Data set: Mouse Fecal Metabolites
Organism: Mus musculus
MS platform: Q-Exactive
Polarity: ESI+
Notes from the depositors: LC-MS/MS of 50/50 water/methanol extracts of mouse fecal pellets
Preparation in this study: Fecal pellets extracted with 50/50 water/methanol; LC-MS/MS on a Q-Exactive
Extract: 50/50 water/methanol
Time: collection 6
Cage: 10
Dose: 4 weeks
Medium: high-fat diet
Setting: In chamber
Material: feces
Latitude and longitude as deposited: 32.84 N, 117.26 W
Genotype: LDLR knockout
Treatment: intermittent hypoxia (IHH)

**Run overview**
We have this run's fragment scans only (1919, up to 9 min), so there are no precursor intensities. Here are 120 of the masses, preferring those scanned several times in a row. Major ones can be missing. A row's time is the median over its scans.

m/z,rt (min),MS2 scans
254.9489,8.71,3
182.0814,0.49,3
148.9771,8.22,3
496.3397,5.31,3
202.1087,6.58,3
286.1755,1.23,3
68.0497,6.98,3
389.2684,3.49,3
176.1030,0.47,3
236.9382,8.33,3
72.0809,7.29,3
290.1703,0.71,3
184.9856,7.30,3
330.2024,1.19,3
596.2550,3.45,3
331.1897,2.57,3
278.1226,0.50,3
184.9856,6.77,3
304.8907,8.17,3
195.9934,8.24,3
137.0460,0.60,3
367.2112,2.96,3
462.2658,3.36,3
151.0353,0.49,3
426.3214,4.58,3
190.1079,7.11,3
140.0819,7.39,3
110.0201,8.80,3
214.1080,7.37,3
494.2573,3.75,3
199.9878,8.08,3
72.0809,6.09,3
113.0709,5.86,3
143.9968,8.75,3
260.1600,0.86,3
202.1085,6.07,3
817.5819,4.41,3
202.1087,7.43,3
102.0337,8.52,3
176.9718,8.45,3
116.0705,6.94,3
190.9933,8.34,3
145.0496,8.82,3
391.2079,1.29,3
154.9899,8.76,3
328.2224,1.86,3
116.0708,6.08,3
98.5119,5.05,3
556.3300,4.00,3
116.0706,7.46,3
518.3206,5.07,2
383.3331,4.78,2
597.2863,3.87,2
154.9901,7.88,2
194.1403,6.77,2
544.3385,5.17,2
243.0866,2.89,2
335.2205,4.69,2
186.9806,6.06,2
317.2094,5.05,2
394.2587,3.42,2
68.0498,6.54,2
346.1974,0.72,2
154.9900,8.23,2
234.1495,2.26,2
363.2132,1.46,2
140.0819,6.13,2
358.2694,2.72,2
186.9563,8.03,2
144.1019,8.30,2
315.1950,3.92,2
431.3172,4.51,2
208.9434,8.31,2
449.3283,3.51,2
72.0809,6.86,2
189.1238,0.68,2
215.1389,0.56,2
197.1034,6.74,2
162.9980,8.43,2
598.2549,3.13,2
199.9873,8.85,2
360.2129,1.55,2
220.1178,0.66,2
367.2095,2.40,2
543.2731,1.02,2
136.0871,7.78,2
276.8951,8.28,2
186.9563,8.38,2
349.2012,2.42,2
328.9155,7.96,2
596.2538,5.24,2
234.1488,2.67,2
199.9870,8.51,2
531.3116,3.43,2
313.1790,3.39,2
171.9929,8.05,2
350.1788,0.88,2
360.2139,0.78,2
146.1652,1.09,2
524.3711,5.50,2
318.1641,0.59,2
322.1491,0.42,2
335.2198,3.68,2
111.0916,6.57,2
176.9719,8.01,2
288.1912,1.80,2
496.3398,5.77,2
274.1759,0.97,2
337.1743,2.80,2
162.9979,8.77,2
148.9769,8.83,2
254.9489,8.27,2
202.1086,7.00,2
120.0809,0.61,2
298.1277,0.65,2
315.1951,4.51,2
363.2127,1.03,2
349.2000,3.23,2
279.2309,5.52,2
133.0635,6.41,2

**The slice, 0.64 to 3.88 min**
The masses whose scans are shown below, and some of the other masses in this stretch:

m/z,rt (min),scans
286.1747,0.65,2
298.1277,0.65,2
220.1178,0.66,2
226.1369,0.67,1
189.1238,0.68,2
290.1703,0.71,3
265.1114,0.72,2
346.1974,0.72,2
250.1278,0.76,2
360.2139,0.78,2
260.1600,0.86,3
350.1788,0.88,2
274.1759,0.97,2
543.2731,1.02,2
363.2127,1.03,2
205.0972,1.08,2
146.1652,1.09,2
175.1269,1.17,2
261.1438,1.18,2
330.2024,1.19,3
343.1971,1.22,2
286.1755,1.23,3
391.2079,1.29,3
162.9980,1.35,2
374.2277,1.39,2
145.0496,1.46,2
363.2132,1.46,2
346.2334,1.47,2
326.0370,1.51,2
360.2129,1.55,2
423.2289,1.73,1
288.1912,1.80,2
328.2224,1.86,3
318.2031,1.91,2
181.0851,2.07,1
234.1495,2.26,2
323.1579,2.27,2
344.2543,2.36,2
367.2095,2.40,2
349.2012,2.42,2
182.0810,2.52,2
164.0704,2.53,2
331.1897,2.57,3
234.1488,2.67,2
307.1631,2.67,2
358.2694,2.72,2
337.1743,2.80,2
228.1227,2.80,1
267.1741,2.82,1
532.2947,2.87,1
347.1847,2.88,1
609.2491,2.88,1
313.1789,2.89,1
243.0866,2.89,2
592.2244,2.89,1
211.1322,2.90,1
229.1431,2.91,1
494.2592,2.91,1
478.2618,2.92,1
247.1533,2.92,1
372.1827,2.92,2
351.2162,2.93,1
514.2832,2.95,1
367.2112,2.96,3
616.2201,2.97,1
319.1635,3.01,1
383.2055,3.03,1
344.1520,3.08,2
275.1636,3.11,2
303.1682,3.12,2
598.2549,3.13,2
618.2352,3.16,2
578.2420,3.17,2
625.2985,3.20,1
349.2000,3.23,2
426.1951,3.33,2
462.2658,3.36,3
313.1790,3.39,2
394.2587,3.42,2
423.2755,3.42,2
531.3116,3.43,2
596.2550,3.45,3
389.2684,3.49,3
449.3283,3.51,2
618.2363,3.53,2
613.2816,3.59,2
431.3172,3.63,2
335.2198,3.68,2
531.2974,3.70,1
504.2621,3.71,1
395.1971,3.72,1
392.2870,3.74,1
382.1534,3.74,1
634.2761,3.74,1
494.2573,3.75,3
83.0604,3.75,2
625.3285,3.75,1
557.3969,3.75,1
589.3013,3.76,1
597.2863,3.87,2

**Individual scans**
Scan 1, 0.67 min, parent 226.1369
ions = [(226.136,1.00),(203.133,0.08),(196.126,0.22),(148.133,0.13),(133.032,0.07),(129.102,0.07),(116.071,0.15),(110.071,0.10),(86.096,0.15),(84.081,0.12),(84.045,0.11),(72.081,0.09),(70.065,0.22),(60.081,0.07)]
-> Losses from the precursor: CH2O to 196.126. Small ions: 86.096 C5H12N+, 84.081 C5H10N+, 72.081 C4H10N+, 70.065 C4H8N+, 60.081 C3H10N+.

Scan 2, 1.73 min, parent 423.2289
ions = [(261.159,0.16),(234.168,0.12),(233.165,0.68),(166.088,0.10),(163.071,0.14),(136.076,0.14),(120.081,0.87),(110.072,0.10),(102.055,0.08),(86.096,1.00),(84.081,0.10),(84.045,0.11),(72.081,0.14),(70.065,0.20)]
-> Tentative formulas, best first: C25H31N2O4+ 0.11. Small ions: 120.081 C8H10N+, 102.055 C4H8NO2+, 86.096 C5H12N+, 84.081 C5H10N+, 84.045 C4H6NO+, 72.081 C4H10N+, 70.065 C4H8N+.

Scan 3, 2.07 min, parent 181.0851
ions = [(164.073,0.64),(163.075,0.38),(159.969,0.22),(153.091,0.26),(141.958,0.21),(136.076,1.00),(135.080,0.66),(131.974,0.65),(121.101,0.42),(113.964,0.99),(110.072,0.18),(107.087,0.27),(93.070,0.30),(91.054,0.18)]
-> Losses from the precursor: H2O to 163.075, CO to 153.091, CH2O2 to 135.080. Small ions: 121.101 C9H13+, 93.070 C7H9+, 91.054 C7H7+.

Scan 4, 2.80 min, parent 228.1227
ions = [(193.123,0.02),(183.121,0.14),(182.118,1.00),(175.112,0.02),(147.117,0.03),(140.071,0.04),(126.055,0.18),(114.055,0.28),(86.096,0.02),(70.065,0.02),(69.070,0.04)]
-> Ion C11H18NO4+, likely [M+H]+ of C11H17NO4; structure open. Class: Carboxylic acids and derivatives.
Assigned peaks: 182.118 C10H16NO2+ (loss of CH2O2) | 140.071 C7H10NO2+ (loss of C4H8O2) | 126.055 C6H8NO2+ | 114.055 C5H8NO2+ | 69.070 C5H9+
Candidates for C11H17NO4 [M+H]+, with the chance of each: 0.15 2-(2,6-dioxopiperidin-1-yl)-4-methylpentanoic acid, CC(C)CC(C(=O)O)N1C(=O)CCCC1=O | 0.14 2-(2,6-dioxopiperidin-1-yl)-3-methylpentanoic acid, CCC(C)C(C(=O)O)N1C(=O)CCCC1=O | 0.08 2-(2,6-dioxopiperidin-1-yl)hexanoic acid, CCCCC(C(=O)O)N1C(=O)CCCC1=O | 0.63 none of these

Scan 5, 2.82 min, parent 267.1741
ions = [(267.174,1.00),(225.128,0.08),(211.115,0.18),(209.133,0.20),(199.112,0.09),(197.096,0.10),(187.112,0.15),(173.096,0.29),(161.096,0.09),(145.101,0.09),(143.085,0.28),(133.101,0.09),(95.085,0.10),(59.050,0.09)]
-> The ion is C19H23O+.
Assigned peaks: 267.174 precursor | 225.128 C16H17O+ (loss of C3H6) | 209.133 C16H17+ (loss of C3H6O) | 199.112 C14H15O+ (loss of C5H8) | 197.096 C14H13O+ (loss of C5H10) | 187.112 C13H15O+ (loss of C6H8) | 173.096 C12H13O+ (loss of C7H10) | 161.096 C11H13O+ | 145.101 C11H13+ | 143.085 C11H11+ | 133.101 C10H13+ | 95.085 C7H11+ | 59.050 C3H7O+

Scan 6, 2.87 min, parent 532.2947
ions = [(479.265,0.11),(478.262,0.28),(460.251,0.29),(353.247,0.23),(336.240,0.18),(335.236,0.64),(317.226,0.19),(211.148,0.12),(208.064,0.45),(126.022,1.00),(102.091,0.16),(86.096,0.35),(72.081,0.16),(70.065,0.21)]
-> The ion is C26H46NO8S+. Class: Steroids and steroid derivatives.
Assigned peaks: 478.262 C26H40NO5S+ (loss of 3 H2O) | 460.251 C26H38NO4S+ | 353.247 C24H33O2+ | 335.236 C24H31O+ | 317.226 C24H29+ | 211.148 C16H19+ | 208.064 C7H14NO4S+ | 126.022 C2H8NO3S+ | 102.091 C5H12NO+ | 86.096 C5H12N+ | 72.081 C4H10N+ | 70.065 C4H8N+

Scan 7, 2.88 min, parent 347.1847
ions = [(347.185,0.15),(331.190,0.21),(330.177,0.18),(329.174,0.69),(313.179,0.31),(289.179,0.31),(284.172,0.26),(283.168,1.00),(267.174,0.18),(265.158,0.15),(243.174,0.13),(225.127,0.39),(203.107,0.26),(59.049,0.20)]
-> The ion is C20H27O5+.
Assigned peaks: 347.185 precursor | 329.174 C20H25O4+ (loss of H2O) | 289.179 C18H25O3+ (loss of C2H2O2) | 283.168 C19H23O2+ (loss of CH2O2 + H2O) | 267.174 C19H23O+ (loss of CH4O4) | 265.158 C19H21O+ | 243.174 C17H23O+ | 225.127 C16H17O+ | 203.107 C13H15O2+ | 59.049 C3H7O+

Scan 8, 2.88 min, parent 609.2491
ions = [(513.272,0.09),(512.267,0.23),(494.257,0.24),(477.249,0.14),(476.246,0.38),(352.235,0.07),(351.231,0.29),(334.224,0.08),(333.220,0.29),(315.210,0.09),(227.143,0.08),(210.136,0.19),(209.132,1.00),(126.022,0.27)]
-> Ion C26H45N2O10S2+, likely [M+NH4]+ of C26H41NO10S2; structure open.
Assigned peaks: 512.267 C26H42NO7S+ (loss of H3NO3S) | 494.257 C23H44NO6S2+ | 227.143 C16H19O+ | 126.022 C2H8NO3S+

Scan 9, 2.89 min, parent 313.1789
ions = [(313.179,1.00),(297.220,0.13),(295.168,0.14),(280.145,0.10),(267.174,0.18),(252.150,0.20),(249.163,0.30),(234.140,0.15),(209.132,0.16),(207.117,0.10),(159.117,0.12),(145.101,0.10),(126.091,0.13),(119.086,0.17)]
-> The ion is C20H25O3+.
Assigned peaks: 313.179 precursor | 295.168 C20H23O2+ (loss of H2O) | 280.145 C19H20O2+• | 267.174 C19H23O+ (loss of CH2O2) | 252.150 C18H20O+• | 249.163 C19H21+ (loss of CH2O2 + H2O) | 234.140 C18H18+• | 209.132 C16H17+ | 207.117 C16H15+ | 159.117 C12H15+ | 145.101 C11H13+ | 119.086 C9H11+

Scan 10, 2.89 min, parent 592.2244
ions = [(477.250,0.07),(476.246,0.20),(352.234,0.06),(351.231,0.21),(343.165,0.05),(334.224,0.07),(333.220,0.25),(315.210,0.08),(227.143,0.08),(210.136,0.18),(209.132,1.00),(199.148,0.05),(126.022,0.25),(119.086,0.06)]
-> Appears at about the same time as scan 8, and together they fit one molecule, C26H41NO10S2, as [M+NH4]+ there and [M+H]+ here. So this ion is probably C26H42NO10S2+.
Assigned peaks: 351.231 C24H31O2+ | 333.220 C24H29O+ | 315.210 C24H27+ | 227.143 C16H19O+ | 209.132 C16H17+ | 199.148 C15H19+ | 126.022 C2H8NO3S+ | 119.086 C9H11+

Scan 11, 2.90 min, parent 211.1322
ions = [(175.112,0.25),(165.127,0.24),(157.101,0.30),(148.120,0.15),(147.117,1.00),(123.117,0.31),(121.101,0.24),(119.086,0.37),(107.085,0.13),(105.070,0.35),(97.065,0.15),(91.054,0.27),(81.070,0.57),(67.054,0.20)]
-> The ion is C12H19O3+. Possibly formed in the source.
Assigned peaks: 175.112 C12H15O+ (loss of 2 H2O) | 165.127 C11H17O+ (loss of CH2O2) | 157.101 C12H13+ (loss of 3 H2O) | 147.117 C11H15+ (loss of CH2O2 + H2O) | 123.117 C9H15+ (loss of C3H4O3) | 121.101 C9H13+ (loss of C3H6O3) | 119.086 C9H11+ (loss of C3H8O3) | 107.085 C8H11+ | 105.070 C8H9+ | 97.065 C6H9O+ | 91.054 C7H7+ | 81.070 C6H9+ | 67.054 C5H7+

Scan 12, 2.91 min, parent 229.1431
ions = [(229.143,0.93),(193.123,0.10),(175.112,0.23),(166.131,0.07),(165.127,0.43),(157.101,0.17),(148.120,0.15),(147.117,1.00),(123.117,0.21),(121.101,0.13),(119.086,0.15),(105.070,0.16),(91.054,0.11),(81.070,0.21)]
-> The ion is C12H21O4+.
Assigned peaks: 229.143 precursor | 193.123 C12H17O2+ (loss of 2 H2O) | 175.112 C12H15O+ (loss of 3 H2O) | 165.127 C11H17O+ (loss of CH2O2 + H2O) | 157.101 C12H13+ | 147.117 C11H15+ | 123.117 C9H15+ | 121.101 C9H13+ | 119.086 C9H11+ | 105.070 C8H9+ | 91.054 C7H7+ | 81.070 C6H9+

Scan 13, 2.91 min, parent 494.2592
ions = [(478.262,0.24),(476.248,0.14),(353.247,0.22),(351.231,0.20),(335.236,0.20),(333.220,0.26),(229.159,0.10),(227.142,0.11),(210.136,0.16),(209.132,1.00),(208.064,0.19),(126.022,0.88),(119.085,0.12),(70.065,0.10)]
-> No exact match. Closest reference: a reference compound, CC(CCC(=O)NCCS(=O)(=O)O)C1CCC2C3C=CC4CC(=O)CCC4(C)C3CC(O)C12C ([M+H]+ 496.2727), shifted by -2.0157 (-H2). That gives C26H39NO6S ([M+H]+). The scaffold is a hypothesis.
Assigned peaks: 476.248 C26H38NO5S+ (loss of H2O) | 353.247 C24H33O2+ | 351.231 C24H31O2+ | 335.236 C24H31O+ | 333.220 C24H29O+ | 229.159 C16H21O+ | 227.142 C16H19O+ | 209.132 C16H17+ | 208.064 C7H14NO4S+ | 126.022 C2H8NO3S+ | 119.085 C9H11+ | 70.065 C4H8N+

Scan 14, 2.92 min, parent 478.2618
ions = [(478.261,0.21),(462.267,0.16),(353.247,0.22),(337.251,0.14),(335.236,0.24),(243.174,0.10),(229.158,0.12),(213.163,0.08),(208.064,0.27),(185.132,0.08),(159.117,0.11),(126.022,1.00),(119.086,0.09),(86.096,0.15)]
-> The ion is C26H40NO5S+. Possibly formed in the source.
Assigned peaks: 478.261 precursor | 353.247 C24H33O2+ | 337.251 C24H33O+ | 335.236 C24H31O+ | 243.174 C17H23O+ | 229.158 C16H21O+ | 213.163 C16H21+ | 208.064 C7H14NO4S+ | 185.132 C14H17+ | 159.117 C12H15+ | 126.022 C2H8NO3S+ | 119.086 C9H11+ | 86.096 C5H12N+

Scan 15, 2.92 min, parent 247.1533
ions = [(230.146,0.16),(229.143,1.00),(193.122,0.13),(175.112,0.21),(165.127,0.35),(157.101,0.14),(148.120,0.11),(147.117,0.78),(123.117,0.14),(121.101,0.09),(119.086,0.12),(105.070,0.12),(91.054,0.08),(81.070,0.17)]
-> Ion C12H23O5+, likely [M+H]+ of C12H22O5; structure open.
Assigned peaks: 229.143 C12H21O4+ (loss of H2O) | 193.122 C12H17O2+ (loss of 3 H2O) | 175.112 C12H15O+ | 165.127 C11H17O+ | 157.101 C12H13+ | 147.117 C11H15+ | 123.117 C9H15+ | 121.101 C9H13+ | 119.086 C9H11+ | 105.070 C8H9+ | 91.054 C7H7+ | 81.070 C6H9+
Candidates for C12H22O5 [M+H]+, with the chance of each: 0.43 3-hydroxydodecanedioic acid, O=C(O)CCCCCCCCC(O)CC(=O)O | 0.08 6-hydroxydodecanedioic acid, O=C(O)CCCCCC(O)CCCCC(=O)O | 0.05 5-hydroxydodecanedioic acid, O=C(O)CCCCCCC(O)CCCC(=O)O | 0.44 none of these

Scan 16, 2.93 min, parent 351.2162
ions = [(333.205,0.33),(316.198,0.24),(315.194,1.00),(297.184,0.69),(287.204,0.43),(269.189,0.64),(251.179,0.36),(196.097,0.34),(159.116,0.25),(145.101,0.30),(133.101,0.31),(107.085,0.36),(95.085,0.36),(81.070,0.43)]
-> Formula C20H30O5 ([M+H]+), rings plus double bonds: 6. No structure assigned.
Assigned peaks: 333.205 C20H29O4+ (loss of H2O) | 315.194 C20H27O3+ (loss of 2 H2O) | 297.184 C20H25O2+ (loss of 3 H2O) | 269.189 C19H25O+ | 251.179 C19H23+ | 159.116 C12H15+ | 145.101 C11H13+ | 133.101 C10H13+ | 107.085 C8H11+ | 95.085 C7H11+ | 81.070 C6H9+

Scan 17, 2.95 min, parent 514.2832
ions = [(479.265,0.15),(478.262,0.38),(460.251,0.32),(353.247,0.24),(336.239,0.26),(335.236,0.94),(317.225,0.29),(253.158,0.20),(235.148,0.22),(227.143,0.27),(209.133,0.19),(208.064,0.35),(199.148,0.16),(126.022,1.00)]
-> The ion is C26H44NO7S+.
Assigned peaks: 478.262 C26H40NO5S+ (loss of 2 H2O) | 460.251 C26H38NO4S+ (loss of 3 H2O) | 353.247 C24H33O2+ | 335.236 C24H31O+ | 317.225 C24H29+ | 253.158 C18H21O+ | 235.148 C18H19+ | 227.143 C16H19O+ | 209.133 C16H17+ | 208.064 C7H14NO4S+ | 199.148 C15H19+ | 126.022 C2H8NO3S+

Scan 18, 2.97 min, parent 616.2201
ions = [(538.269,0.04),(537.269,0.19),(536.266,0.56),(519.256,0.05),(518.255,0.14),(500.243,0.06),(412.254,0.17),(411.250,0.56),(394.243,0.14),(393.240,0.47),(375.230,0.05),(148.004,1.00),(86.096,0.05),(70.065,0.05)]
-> Ion C26H43NNaO10S2+, likely [M+Na]+ of C26H43NO10S2; structure open.
Assigned peaks: 536.266 C26H43NNaO7S+ (loss of SO3) | 518.255 C26H41NNaO6S+ (loss of H2O4S) | 411.250 C24H36NaO4+ | 86.096 C5H12N+ | 70.065 C4H8N+
Candidates for C26H43NO10S2 [M+Na]+, with the chance of each: 0.07 CC(CCC(=O)NCCS(=O)(=O)O)C1CCC2C3C(=O)CC4CC(OS(=O)(=O)O)CCC4(C)C3CC(O)C12C (in silico) | 0.04 CC(CCC(=O)NCCS(=O)(=O)O)C1CCC2C3C(OS(=O)(=O)O)CC4CC(=O)CCC4(C)C3CC(O)C12C (in silico) | 0.89 none of these

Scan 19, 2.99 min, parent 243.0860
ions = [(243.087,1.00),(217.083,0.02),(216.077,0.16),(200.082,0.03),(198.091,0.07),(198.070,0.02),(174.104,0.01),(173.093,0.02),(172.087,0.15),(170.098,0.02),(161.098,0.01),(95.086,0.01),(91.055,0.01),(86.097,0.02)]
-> [M+H]+ of C12H10N4O2. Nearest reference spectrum lumichrome, Cc1cc2nc3[nH]c(=O)[nH]c(=O)c3nc2cc1C; the fit is partial, so an isomer is as likely.
Assigned peaks: 243.087 precursor | 217.083 C11H11N3O2+• | 216.077 C11H10N3O2+ (loss of HCN) | 200.082 C11H10N3O+ (loss of HNCO) | 172.087 C10H10N3+ (loss of C2HNO2)

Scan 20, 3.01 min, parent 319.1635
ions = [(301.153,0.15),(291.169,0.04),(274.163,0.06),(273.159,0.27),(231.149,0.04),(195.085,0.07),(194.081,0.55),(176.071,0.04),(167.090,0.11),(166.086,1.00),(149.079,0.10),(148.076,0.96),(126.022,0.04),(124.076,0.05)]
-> Ion C17H23N2O4+, likely [M+H]+ of C17H22N2O4; structure open.
Assigned peaks: 301.153 C17H21N2O3+ (loss of H2O) | 273.159 C16H21N2O2+ (loss of CH2O2) | 231.149 C14H19N2O+ (loss of C3H4O3) | 194.081 C10H12NO3+ | 176.071 C10H10NO2+ | 166.086 C9H12NO2+ | 148.076 C9H10NO+ | 124.076 C7H10NO+

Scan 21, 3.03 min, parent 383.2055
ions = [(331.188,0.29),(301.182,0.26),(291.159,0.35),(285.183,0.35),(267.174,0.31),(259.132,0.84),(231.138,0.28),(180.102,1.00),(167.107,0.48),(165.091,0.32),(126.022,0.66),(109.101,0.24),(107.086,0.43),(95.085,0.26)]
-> Small ions: 109.101 C8H13+, 107.086 C8H11+, 95.085 C7H11+.

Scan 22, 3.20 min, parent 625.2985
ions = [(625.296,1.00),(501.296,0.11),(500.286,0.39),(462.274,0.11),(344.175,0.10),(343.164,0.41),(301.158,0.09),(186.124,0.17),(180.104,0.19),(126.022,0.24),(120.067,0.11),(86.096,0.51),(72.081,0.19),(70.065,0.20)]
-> Small ions: 86.096 C5H12N+, 72.081 C4H10N+, 70.065 C4H8N+.

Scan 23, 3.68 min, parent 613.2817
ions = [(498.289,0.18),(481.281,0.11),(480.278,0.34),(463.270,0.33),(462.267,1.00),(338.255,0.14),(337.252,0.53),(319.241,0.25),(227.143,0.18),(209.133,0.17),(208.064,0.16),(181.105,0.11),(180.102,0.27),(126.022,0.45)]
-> Tentatively 3-Sulfocholyltaurine, CC(CCC(=O)NCCS(=O)(=O)O)C1CCC2C3C(O)CC4CC(OS(=O)(=O)O)CCC4(C)C3CC(O)C12C or a related isomer (C26H45NO10S2, [M+NH4]+). Class: Steroids and steroid derivatives.
Assigned peaks: 498.289 C23H48NO6S2+ | 227.143 C16H19O+ | 208.064 C7H14NO4S+ | 180.102 C10H14NO2+ | 126.022 C2H8NO3S+
Candidates for C26H45NO10S2 [M+NH4]+, with the chance of each: 0.28 3-Sulfocholyltaurine, CC(CCC(=O)NCCS(=O)(=O)O)C1CCC2C3C(O)CC4CC(OS(=O)(=O)O)CCC4(C)C3CC(O)C12C | 0.14 CC(CCC(=O)NCCS(=O)(=O)O)C1CCC2C3C(OS(=O)(=O)O)CC4CC(O)CCC4(C)C3CC(O)C12C | 0.03 CC(CCC(=O)NCCS(=O)(=O)O)C1CCC2C3C(O)CC4CC(O)CCC4(C)C3CC(OS(=O)(=O)O)C12C (in silico) | 0.55 none of these

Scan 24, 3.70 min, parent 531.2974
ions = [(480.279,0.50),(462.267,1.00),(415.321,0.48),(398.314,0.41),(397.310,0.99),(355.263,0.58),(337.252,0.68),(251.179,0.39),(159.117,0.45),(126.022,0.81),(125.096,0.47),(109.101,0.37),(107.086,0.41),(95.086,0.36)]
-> Losses from the precursor: C6H8O6 to 355.263. Small ions: 159.117 C12H15+, 109.101 C8H13+, 107.086 C8H11+, 95.086 C7H11+.

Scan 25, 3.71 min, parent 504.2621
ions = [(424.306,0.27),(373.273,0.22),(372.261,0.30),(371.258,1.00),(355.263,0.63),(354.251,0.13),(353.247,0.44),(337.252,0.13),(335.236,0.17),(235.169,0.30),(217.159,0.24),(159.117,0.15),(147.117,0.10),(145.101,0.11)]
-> The ion is C24H42NO8S+. This scan alone may not settle the call.

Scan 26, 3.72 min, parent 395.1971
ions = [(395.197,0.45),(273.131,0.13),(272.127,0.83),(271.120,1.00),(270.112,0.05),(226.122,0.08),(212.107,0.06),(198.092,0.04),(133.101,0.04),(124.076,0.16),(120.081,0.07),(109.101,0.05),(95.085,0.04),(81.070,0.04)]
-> Ion formula probably C23H27N2O4+.
Assigned peaks: 395.197 precursor | 272.127 C16H18NO3+ | 271.120 C16H17NO3+• | 270.112 C16H16NO3+ | 226.122 C15H16NO+ | 212.107 C14H14NO+ | 124.076 C7H10NO+ | 120.081 C8H10N+ | 109.101 C8H13+ | 95.085 C7H11+ | 81.070 C6H9+

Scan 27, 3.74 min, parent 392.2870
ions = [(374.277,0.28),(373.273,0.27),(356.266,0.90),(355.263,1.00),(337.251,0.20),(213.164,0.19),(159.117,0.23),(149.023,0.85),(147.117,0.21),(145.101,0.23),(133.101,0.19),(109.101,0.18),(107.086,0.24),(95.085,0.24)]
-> The ion is C24H39O4+. What was isolated is the M+1 isotope of that ion.

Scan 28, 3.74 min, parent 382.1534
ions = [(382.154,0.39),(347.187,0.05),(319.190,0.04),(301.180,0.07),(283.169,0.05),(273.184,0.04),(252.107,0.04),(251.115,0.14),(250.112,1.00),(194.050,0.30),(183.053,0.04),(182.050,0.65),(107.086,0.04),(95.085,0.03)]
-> [M+H]+ of C16H23N5O4S, probably CSc1nc(NCC=C(C)C)c2ncn(C3OC(CO)C(O)C3O)c2n1.
Assigned peaks: 382.154 precursor | 250.112 C11H16N5S+ | 194.050 C7H8N5S+ | 182.050 C6H8N5S+
Candidates for C16H23N5O4S [M+H]+, with the chance of each: 0.73 CSc1nc(NCC=C(C)C)c2ncn(C3OC(CO)C(O)C3O)c2n1 | 0.27 none of these

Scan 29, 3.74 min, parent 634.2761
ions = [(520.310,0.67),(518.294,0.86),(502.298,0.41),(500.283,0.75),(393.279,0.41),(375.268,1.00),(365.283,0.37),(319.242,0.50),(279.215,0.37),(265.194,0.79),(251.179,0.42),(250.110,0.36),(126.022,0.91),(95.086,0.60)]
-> Small ions: 95.086 C7H11+.

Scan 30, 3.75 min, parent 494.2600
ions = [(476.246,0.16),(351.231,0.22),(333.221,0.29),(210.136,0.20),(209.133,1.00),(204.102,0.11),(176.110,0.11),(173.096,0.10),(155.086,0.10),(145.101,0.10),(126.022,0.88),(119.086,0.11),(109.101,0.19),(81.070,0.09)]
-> Ion formula probably C26H40NO6S+.
Assigned peaks: 476.246 C26H38NO5S+ (loss of H2O) | 351.231 C24H31O2+ | 333.221 C24H29O+ | 209.133 C16H17+ | 204.102 C12H14NO2+ | 176.110 C8H18NOS+ | 173.096 C12H13O+ | 155.086 C12H11+ | 145.101 C11H13+ | 126.022 C2H8NO3S+ | 119.086 C9H11+ | 109.101 C8H13+ | 81.070 C6H9+

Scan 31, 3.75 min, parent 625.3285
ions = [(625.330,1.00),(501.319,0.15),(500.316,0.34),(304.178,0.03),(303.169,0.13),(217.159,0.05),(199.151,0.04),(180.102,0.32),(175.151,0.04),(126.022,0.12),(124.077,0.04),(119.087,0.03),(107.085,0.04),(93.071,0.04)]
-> Small ions: 107.085 C8H11+, 93.071 C7H9+.

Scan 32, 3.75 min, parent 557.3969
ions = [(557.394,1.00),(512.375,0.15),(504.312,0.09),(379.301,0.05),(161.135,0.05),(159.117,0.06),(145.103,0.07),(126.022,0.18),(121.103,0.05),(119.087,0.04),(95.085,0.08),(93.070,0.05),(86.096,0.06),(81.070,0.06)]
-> Losses from the precursor: CH3NO to 512.375. Small ions: 159.117 C12H15+, 95.085 C7H11+, 93.070 C7H9+, 86.096 C5H12N+, 81.070 C6H9+.

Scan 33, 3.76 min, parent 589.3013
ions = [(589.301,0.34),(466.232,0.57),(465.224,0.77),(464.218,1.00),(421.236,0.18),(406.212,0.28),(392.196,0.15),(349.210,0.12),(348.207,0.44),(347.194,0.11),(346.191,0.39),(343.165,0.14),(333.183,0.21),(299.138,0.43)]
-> Ion C33H41N4O6+, likely [M+H]+ of C33H40N4O6; structure open.
Assigned peaks: 589.301 precursor | 466.232 C26H32N3O5+ | 465.224 C28H33O6+ | 464.218 C26H30N3O5+ | 406.212 C24H28N3O3+ | 392.196 C23H26N3O3+ | 348.207 C22H26N3O+ | 346.191 C22H24N3O+ | 343.165 C19H23N2O4+ | 299.138 C17H19N2O3+
Candidates for C33H40N4O6 [M+H]+, with the chance of each: 0.13 CC=C1C(=CC2=NC(=Cc3[nH]c(CC4NC(=O)C(CC)=C4C)c(C)c3CCC(=O)O)C(CCC(=O)O)=C2C)NC(=O)C1C (in silico) | 0.87 none of these

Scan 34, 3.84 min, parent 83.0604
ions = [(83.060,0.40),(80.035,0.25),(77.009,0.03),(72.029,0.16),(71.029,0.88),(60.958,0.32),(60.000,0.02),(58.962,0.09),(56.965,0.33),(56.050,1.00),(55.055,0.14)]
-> The ion is C4H7N2+. This scan alone may not settle the call. Some main peaks are unassigned, so the spectrum may be mixed.

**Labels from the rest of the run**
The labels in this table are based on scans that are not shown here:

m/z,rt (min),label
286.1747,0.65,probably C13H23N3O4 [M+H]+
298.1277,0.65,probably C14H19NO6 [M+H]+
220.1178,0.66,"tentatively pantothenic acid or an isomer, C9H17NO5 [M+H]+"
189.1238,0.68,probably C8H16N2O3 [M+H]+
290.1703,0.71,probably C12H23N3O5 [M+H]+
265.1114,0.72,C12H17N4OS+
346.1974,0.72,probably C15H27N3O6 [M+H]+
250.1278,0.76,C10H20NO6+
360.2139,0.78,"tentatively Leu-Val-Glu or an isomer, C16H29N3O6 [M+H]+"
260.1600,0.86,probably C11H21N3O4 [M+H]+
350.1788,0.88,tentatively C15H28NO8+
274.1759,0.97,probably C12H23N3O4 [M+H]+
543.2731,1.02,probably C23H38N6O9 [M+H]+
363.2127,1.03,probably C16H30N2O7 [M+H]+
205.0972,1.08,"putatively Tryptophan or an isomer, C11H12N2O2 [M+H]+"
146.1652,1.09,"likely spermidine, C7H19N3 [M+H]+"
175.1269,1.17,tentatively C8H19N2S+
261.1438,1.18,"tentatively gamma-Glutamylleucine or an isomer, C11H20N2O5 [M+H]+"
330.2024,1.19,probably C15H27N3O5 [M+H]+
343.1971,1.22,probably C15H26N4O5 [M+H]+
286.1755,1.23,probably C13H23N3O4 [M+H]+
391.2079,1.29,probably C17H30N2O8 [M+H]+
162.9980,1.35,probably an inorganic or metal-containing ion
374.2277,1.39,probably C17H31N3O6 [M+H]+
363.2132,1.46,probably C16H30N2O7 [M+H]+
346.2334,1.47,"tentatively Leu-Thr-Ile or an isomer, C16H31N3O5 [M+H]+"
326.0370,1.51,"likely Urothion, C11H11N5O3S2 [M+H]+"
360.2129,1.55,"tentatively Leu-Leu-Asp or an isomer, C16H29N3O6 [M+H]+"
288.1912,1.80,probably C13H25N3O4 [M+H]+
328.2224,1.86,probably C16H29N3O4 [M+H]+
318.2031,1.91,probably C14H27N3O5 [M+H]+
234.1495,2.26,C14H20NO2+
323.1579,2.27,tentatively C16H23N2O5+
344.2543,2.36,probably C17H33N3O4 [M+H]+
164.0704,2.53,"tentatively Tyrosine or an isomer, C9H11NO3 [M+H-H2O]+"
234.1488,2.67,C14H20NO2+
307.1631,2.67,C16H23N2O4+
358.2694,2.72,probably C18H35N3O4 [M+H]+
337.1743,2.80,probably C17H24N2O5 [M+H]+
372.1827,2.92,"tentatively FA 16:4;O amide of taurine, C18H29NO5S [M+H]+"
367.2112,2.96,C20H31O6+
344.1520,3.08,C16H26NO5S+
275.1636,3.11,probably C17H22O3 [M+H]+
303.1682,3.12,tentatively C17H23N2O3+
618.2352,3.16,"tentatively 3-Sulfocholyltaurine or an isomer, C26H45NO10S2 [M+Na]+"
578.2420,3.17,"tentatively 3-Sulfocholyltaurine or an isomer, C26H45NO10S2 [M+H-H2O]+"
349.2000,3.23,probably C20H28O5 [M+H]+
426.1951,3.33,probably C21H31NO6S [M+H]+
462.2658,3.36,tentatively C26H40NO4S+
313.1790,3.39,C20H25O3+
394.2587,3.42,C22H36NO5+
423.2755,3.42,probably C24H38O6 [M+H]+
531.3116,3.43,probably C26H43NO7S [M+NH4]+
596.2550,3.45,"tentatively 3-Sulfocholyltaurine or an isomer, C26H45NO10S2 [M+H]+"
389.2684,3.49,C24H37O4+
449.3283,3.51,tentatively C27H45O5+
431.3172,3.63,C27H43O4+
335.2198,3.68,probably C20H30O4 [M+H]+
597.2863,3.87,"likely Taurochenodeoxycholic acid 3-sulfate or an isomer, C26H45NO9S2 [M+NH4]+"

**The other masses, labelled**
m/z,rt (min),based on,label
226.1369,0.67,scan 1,unknown
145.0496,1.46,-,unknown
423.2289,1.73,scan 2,unknown
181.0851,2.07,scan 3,unknown
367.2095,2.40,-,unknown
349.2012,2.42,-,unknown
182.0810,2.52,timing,probably [M+H]+ of the molecule that gives 164.0704 (tentatively Tyrosine or an isomer)
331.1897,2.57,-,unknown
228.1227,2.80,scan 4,probably C11H17NO4 [M+H]+
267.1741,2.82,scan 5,C19H23O+
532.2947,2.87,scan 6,C26H46NO8S+
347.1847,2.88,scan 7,C20H27O5+
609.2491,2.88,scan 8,probably C26H41NO10S2 [M+NH4]+
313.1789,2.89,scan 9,C20H25O3+
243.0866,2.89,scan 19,"tentatively lumichrome or an isomer, C12H10N4O2 [M+H]+"
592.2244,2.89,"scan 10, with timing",probably [M+H]+ of the molecule that gives 609.2491 (C26H41NO10S2)
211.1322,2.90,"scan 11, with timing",probably [M+H-2H2O]+ of the molecule that gives 247.1533 (C12H22O5)
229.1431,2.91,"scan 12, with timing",probably [M+H-H2O]+ of the molecule that gives 247.1533 (C12H22O5)
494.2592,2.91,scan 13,probably C26H39NO6S [M+H]+
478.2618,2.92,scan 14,C26H40NO5S+
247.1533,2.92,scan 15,probably C12H22O5 [M+H]+
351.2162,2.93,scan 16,probably C20H30O5 [M+H]+
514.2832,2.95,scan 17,C26H44NO7S+
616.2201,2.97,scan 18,probably C26H43NO10S2 [M+Na]+
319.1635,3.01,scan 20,probably C17H22N2O4 [M+H]+
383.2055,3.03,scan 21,unknown
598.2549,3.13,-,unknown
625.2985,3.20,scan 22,unknown
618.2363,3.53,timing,probably [M+Na]+ of the molecule that gives 596.2550 (tentatively 3-Sulfocholyltaurine or an isomer)
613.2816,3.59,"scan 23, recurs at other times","tentatively 3-Sulfocholyltaurine or an isomer, C26H45NO10S2 [M+NH4]+ (perhaps background, or a peak's tail)"
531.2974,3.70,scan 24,unknown
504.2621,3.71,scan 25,probably C24H42NO8S+
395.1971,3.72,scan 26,tentatively C23H27N2O4+
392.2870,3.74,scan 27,perhaps an isotope peak of C24H39O4+
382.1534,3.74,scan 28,"likely CSc1nc(NCC=C(C)C)c2ncn(C3OC(CO)C(O)C3O)c2n1, C16H23N5O4S [M+H]+"
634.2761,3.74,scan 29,unknown
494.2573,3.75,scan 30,tentatively C26H40NO6S+
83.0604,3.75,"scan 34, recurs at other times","probably C4H7N2+ (the spectrum may be mixed) (perhaps background, or a peak's tail)"
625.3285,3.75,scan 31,unknown
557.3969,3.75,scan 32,unknown
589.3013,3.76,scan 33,probably C33H40N4O6 [M+H]+

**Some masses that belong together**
- At 2.53 min, 2 masses probably come from one molecule, tentatively Tyrosine or an isomer (C9H11NO3): 164.0704 [M+H-H2O]+ and 182.0810 [M+H]+.
- At 2.88 min, 2 masses probably come from one molecule, C26H41NO10S2: 609.2491 [M+NH4]+ and 592.2244 [M+H]+.
- At 2.92 min, 3 masses probably come from one molecule, C12H22O5: 247.1533 [M+H]+, 229.1431 [M+H-H2O]+ and 211.1322 [M+H-2H2O]+.
- At 3.45 min, 2 masses probably come from one molecule, tentatively 3-Sulfocholyltaurine or an isomer (C26H45NO10S2): 596.2550 [M+H]+ and 618.2363 [M+Na]+.